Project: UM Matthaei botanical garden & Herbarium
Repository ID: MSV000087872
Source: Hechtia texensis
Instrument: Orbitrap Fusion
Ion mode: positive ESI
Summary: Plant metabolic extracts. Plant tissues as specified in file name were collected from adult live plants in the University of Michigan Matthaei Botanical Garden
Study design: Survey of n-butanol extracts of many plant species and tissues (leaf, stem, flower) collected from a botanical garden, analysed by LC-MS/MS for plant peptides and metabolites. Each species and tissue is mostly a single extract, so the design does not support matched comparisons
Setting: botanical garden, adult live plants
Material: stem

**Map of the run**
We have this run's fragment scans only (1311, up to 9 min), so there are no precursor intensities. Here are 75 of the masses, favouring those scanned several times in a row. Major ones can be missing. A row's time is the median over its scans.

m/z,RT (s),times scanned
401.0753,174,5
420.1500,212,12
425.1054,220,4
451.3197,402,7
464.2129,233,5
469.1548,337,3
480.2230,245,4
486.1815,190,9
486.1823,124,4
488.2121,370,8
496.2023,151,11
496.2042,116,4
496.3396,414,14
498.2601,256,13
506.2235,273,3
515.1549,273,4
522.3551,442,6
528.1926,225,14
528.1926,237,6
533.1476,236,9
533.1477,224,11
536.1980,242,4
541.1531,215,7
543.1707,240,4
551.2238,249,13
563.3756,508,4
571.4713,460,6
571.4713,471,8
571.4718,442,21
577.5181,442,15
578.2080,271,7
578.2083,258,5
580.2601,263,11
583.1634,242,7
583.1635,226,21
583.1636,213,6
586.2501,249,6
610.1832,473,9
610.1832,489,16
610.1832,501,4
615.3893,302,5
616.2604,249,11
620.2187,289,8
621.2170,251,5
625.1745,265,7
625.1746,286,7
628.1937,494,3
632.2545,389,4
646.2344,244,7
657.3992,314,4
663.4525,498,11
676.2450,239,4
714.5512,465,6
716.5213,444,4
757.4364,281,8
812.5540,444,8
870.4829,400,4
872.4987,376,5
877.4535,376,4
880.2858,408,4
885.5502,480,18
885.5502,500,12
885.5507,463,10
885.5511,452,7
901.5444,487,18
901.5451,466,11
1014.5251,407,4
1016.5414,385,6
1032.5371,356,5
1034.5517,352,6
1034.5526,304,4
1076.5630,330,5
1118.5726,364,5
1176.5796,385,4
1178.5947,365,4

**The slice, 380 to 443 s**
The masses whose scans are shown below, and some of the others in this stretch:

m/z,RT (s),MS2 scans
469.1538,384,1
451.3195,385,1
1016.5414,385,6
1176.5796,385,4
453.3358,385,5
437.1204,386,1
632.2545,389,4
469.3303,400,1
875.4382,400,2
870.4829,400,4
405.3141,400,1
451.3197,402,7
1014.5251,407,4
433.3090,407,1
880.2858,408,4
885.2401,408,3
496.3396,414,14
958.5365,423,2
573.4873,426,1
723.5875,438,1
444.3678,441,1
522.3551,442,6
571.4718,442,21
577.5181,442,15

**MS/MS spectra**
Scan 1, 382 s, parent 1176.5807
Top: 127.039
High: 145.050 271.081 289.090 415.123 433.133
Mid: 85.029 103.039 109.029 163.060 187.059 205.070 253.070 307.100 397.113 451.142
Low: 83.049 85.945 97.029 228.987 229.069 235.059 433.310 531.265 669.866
Best ion formula, uncertain: C56H90NO25+. (p = 0.84).
Peak assignments:
83.049 C5H7O+
85.029 C4H5O2+
97.029 C5H5O2+
103.039 C4H7O3+
109.029 C6H5O2+
127.039 C6H7O3+
145.050 C6H9O4+
163.060 C6H11O5+
187.059 C8H11O5+
205.070 C8H13O6+
253.070 C12H13O6+
271.081 C12H15O7+
307.100 C22H13NO+•
397.113 C18H21O10+
415.123 C18H23O11+
433.133 C18H25O12+
433.310 C30H41O2+
451.142 C28H21NO5+•

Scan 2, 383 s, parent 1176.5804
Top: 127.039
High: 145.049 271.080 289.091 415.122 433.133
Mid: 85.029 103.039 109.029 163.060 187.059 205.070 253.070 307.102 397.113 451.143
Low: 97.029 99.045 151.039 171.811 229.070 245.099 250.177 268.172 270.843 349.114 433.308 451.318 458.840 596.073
C56H90NO25+; most likely C56H86O25 as [M+NH4]+. No structure assigned. (p = 0.82).
Peak assignments:
85.029 C4H5O2+
97.029 C5H5O2+
103.039 C4H7O3+
109.029 C6H5O2+
127.039 C6H7O3+
145.049 C6H9O4+
163.060 C6H11O5+
187.059 C8H11O5+
205.070 C8H13O6+
229.070 C10H13O6+
253.070 C12H13O6+
271.080 C12H15O7+
289.091 C12H17O8+
307.102 C12H19O9+
349.114 C14H21O10+
397.113 C18H21O10+
415.122 C18H23O11+
433.133 C18H25O12+
451.143 C18H27O13+

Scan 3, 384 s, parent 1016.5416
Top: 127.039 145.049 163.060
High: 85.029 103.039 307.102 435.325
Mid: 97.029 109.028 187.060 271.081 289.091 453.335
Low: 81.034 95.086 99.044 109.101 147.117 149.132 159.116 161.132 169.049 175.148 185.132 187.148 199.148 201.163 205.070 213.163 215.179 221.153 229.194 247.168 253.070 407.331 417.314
C50H82NO20+; most likely C50H78O20 as [M+NH4]+. No structure assigned. (p = 0.94).
Peak assignments:
85.029 C4H5O2+
95.086 C7H11+
97.029 C5H5O2+
99.044 C5H7O2+
103.039 C4H7O3+
109.028 C6H5O2+
127.039 C6H7O3+
145.049 C6H9O4+
163.060 C6H11O5+
187.060 C8H11O5+
187.148 C14H19+
201.163 C15H21+
205.070 C8H13O6+
253.070 C12H13O6+
271.081 C12H15O7+
289.091 C12H17O8+
307.102 C12H19O9+
417.314 C30H41O+
435.325 C30H43O2+
453.335 C30H45O3+

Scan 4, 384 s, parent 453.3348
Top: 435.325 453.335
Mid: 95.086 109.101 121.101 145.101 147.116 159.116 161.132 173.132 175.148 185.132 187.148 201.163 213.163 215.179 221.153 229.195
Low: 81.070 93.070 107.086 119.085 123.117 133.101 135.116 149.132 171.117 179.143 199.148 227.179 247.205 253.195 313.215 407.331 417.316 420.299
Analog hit: Maslinic acid | CC1(C)CCC2(C(=O)O)CCC3(C)C(=CCC4C5(C)CC(O)C(O)C(C)(C)C5CCC43C)C2C1 | [M+H-H2O]+ | delta -2.0157 | -H2. Ion formula C30H45O3+. The scaffold is a hypothesis.
Peak assignments:
81.070 C6H9+
93.070 C7H9+
95.086 C7H11+
107.086 C8H11+
109.101 C8H13+
119.085 C9H11+
121.101 C9H13+
123.117 C9H15+
133.101 C10H13+
135.116 C10H15+
145.101 C11H13+
147.116 C11H15+
149.132 C11H17+
159.116 C12H15+
161.132 C12H17+
171.117 C13H15+
173.132 C13H17+
175.148 C13H19+
185.132 C14H17+
187.148 C14H19+
199.148 C15H19+
201.163 C15H21+
213.163 C16H21+
215.179 C16H23+
227.179 C17H23+
229.195 C17H25+
253.195 C19H25+
313.215 C21H29O2+
407.331 C29H43O+
435.325 C30H43O2+
453.335 precursor

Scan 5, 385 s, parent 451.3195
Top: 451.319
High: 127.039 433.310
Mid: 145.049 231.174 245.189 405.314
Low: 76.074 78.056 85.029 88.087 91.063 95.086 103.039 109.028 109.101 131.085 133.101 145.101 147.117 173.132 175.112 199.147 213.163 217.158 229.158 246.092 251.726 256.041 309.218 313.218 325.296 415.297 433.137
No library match. Formula candidates: C30H43O3+ 0.89. Assuming C30H43O3+: assigned product ions: 433.310 C30H41O2+, 405.314 C29H41O+, 313.218 C21H29O2+, 245.189 C17H25O+, 231.174 C16H23O+, 229.158 C16H21O+, 217.158 C15H21O+, 213.163 C16H21+, 199.147 C15H19+, 175.112 C12H15O+, 173.132 C13H17+, 147.117 C11H15+, 145.101 C11H13+, 133.101 C10H13+, 131.085 C10H11+, 127.039 C6H7O3+, 109.101 C8H13+, 109.028 C6H5O2+, 103.039 C4H7O3+, 95.086 C7H11+, 85.029 C4H5O2+. Losses from the precursor: H2O to 433.310, CH2O2 to 405.314.

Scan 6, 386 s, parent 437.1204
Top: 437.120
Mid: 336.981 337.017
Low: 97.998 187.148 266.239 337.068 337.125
Best ion formula, uncertain: C22H22NaO8+.

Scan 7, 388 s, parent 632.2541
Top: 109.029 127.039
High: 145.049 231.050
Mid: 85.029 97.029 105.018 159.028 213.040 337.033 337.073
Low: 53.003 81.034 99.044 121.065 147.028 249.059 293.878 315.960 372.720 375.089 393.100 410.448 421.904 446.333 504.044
C28H42NO15+; most likely C28H38O15 as [M+NH4]+. No structure assigned. (p = 0.96).
Peak assignments:
53.003 C3HO+
81.034 C5H5O+
85.029 C4H5O2+
97.029 C5H5O2+
99.044 C5H7O2+
105.018 C3H5O4+
109.029 C6H5O2+
121.065 C8H9O+
127.039 C6H7O3+
145.049 C6H9O4+
147.028 C5H7O5+
159.028 C6H7O5+
213.040 C9H9O6+
231.050 C9H11O7+

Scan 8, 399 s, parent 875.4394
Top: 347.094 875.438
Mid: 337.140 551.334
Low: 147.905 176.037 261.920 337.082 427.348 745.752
Ion formula C44H68NaO16+; adduct and structure open. (p = 0.91).
Chance of each structure for C44H68O16 [M+Na]+:
Rivaloside A, CC(=O)OC1CC2(C)C(CCC3(C)C2CC=C2C4C(=O)C(C)(C)CCC4(C(=O)OC4OC(COC5OC(CO)C(O)C(O)C5O)C(O)C(O)C4O)CCC23C)C(C)(C)C1O 0.20
something else 0.80
Peak assignments:
337.140 C19H22NaO4+
347.094 C12H20NaO10+
551.334 C32H48NaO6+
875.438 precursor

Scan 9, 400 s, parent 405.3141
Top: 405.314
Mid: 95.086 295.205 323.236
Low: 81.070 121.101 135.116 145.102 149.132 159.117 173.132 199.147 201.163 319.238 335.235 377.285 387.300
Precursor ion composition C29H41O+; no structure assigned.
Peak assignments:
81.070 C6H9+
95.086 C7H11+
121.101 C9H13+
135.116 C10H15+
145.102 C11H13+
149.132 C11H17+
159.117 C12H15+
173.132 C13H17+
201.163 C15H21+
295.205 C21H27O+
323.236 C23H31O+
377.285 C27H37O+
405.314 precursor

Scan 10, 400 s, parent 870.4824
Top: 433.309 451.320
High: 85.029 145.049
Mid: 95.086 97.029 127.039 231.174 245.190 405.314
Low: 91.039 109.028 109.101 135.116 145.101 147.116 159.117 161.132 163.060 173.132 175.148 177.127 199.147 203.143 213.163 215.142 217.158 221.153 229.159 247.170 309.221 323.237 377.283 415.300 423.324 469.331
C44H72NO16+; most likely C44H68O16 as [M+NH4]+. No structure assigned. (p = 0.96).
Peak assignments:
85.029 C4H5O2+
91.039 C3H7O3+
95.086 C7H11+
97.029 C5H5O2+
109.028 C6H5O2+
109.101 C8H13+
127.039 C6H7O3+
145.049 C6H9O4+
147.116 C11H15+
159.117 C12H15+
161.132 C12H17+
163.060 C6H11O5+
173.132 C13H17+
177.127 C12H17O+
203.143 C14H19O+
213.163 C16H21+
217.158 C15H21O+
221.153 C14H21O2+
229.159 C16H21O+
231.174 C16H23O+
245.190 C17H25O+
247.170 C16H23O2+
309.221 C22H29O+
405.314 C29H41O+
415.300 C30H39O+
433.309 C30H41O2+
451.320 C30H43O3+
469.331 C30H45O4+

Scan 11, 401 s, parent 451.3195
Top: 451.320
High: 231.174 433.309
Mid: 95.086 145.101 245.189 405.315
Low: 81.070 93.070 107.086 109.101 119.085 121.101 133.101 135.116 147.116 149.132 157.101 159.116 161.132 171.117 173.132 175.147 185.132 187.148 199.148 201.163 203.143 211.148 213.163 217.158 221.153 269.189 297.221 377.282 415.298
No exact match. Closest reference: Elemonic acid, CC(C)=CCCC(C(=O)O)C1CCC2(C)C3=C(CCC12C)C1(C)CCC(=O)C(C)(C)C1CC3 ([M+H]+ 455.3520), shifted by -4.0313 (-H4). Likely C30H42O3, observed as [M+H]+. The formula is firmer than the structure.
Peak assignments:
81.070 C6H9+
93.070 C7H9+
95.086 C7H11+
107.086 C8H11+
109.101 C8H13+
119.085 C9H11+
121.101 C9H13+
133.101 C10H13+
135.116 C10H15+
145.101 C11H13+
147.116 C11H15+
149.132 C11H17+
157.101 C12H13+
159.116 C12H15+
161.132 C12H17+
173.132 C13H17+
185.132 C14H17+
187.148 C14H19+
199.148 C15H19+
201.163 C15H21+
211.148 C16H19+
213.163 C16H21+
231.174 C16H23O+
245.189 C17H25O+
405.315 C29H41O+
415.298 C30H39O+
433.309 C30H41O2+
451.320 precursor

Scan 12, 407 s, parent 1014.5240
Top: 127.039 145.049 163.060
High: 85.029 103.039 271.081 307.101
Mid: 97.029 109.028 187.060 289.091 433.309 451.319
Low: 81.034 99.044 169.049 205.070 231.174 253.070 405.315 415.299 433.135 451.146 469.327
C50H80NO20+; most likely C50H76O20 as [M+NH4]+. No structure assigned. (p = 0.96).
Peak assignments:
85.029 C4H5O2+
97.029 C5H5O2+
99.044 C5H7O2+
103.039 C4H7O3+
109.028 C6H5O2+
127.039 C6H7O3+
145.049 C6H9O4+
163.060 C6H11O5+
187.060 C8H11O5+
205.070 C8H13O6+
253.070 C12H13O6+
271.081 C12H15O7+
289.091 C12H17O8+
307.101 C12H19O9+
405.315 C29H41O+
433.309 C30H41O2+
451.319 C30H43O3+

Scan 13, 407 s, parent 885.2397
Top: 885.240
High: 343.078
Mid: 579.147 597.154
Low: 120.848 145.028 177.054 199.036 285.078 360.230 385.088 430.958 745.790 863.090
COc1cc(C=CC(=O)OCC2OC(COC(C)=O)(OC3OC(COC(C)=O)C(OC(C)=O)C(O)C3OC(C)=O)C(OC(=O)C=Cc3ccc(O)c(OC)c3)C2O)ccc1O or a close isomer (C40H46O21, [M+Na]+). (p = 0.93). Likely class: Carboxylic acids and derivatives.
Chance of each structure for C40H46O21 [M+Na]+:
COc1cc(C=CC(=O)OCC2OC(COC(C)=O)(OC3OC(COC(C)=O)C(OC(C)=O)C(O)C3OC(C)=O)C(OC(=O)C=Cc3ccc(O)c(OC)c3)C2O)ccc1O 0.17
COc1cc(C=CC(=O)OCC2OC(COC(C)=O)(OC3OC(COC(C)=O)C(O)C(OC(C)=O)C3OC(C)=O)C(OC(=O)C=Cc3ccc(O)c(OC)c3)C2O)ccc1O 0.10
COc1cc(C=CC(=O)OCC2OC(COC(C)=O)(OC3OC(COC(C)=O)C(OC(C)=O)C(OC(C)=O)C3O)C(OC(=O)C=Cc3ccc(O)c(OC)c3)C2O)ccc1O 0.06
COc1cc(C=CC(=O)OCC2OC(CO)(OC3OC(COC(C)=O)C(OC(C)=O)C(O)C3OC(C)=O)C(OC(=O)C=Cc3ccc(OC(C)=O)c(OC)c3)C2O)ccc1O (in silico) 0.04
something else 0.63
Peak assignments:
145.028 C9H5O2+
177.054 C10H9O3+
199.036 C10H8NaO3+
343.078 C16H16NaO7+
885.240 precursor

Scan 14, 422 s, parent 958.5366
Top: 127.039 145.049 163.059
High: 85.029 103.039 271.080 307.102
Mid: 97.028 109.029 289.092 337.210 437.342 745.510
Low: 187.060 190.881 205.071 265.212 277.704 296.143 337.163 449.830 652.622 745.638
Ion formula C48H80NO18+; adduct and structure open. (p = 0.97).
Peak assignments:
85.029 C4H5O2+
97.028 C5H5O2+
103.039 C4H7O3+
109.029 C6H5O2+
127.039 C6H7O3+
145.049 C6H9O4+
163.059 C6H11O5+
187.060 C8H11O5+
205.071 C8H13O6+
271.080 C12H15O7+
289.092 C12H17O8+
296.143 C22H18N+
307.102 C12H19O9+
337.163 C18H25O6+
437.342 C30H45O2+
745.510 C40H73O12+

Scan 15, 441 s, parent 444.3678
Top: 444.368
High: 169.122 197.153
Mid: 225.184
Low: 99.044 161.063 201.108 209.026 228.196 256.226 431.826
Precursor ion composition C25H50NO5+; no structure assigned.
Peak assignments:
99.044 C5H7O2+
169.122 C10H17O2+
197.153 C12H21O2+
225.184 C14H25O2+
228.196 C13H26NO2+
256.226 C15H30NO2+
444.368 precursor

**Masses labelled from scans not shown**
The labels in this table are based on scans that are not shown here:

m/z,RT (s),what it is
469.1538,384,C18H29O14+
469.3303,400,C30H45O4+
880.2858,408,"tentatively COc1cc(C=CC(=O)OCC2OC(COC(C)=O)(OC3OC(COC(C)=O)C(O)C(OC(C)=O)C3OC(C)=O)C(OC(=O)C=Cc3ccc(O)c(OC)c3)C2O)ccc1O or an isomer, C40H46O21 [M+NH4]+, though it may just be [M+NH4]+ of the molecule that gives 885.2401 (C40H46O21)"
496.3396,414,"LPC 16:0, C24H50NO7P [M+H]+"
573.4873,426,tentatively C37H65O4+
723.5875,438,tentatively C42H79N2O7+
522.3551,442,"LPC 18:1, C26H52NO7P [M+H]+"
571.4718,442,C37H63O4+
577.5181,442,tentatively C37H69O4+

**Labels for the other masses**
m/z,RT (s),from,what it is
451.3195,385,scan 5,unassigned
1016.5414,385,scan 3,probably C50H78O20 [M+NH4]+
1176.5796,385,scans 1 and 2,probably C56H86O25 [M+NH4]+
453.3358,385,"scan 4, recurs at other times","C30H45O3+ (perhaps background, or a peak's tail)"
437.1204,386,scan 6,tentatively C22H22NaO8+
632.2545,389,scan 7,probably C28H38O15 [M+NH4]+
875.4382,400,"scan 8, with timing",probably [M+Na]+ of the molecule that gives 870.4829 (C44H68O16)
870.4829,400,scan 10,probably C44H68O16 [M+NH4]+
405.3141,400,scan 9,C29H41O+
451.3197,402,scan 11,probably C30H42O3 [M+H]+
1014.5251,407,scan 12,probably C50H76O20 [M+NH4]+
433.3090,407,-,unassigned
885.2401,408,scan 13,"COc1cc(C=CC(=O)OCC2OC(COC(C)=O)(OC3OC(COC(C)=O)C(OC(C)=O)C(O)C3OC(C)=O)C(OC(=O)C=Cc3ccc(O)c(OC)c3)C2O)ccc1O or an isomer, C40H46O21 [M+Na]+"
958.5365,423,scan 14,C48H80NO18+
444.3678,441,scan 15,C25H50NO5+

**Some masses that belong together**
- At 400 s, 2 masses probably come from one molecule, C44H68O16: 870.4829 [M+NH4]+ and 875.4382 [M+Na]+.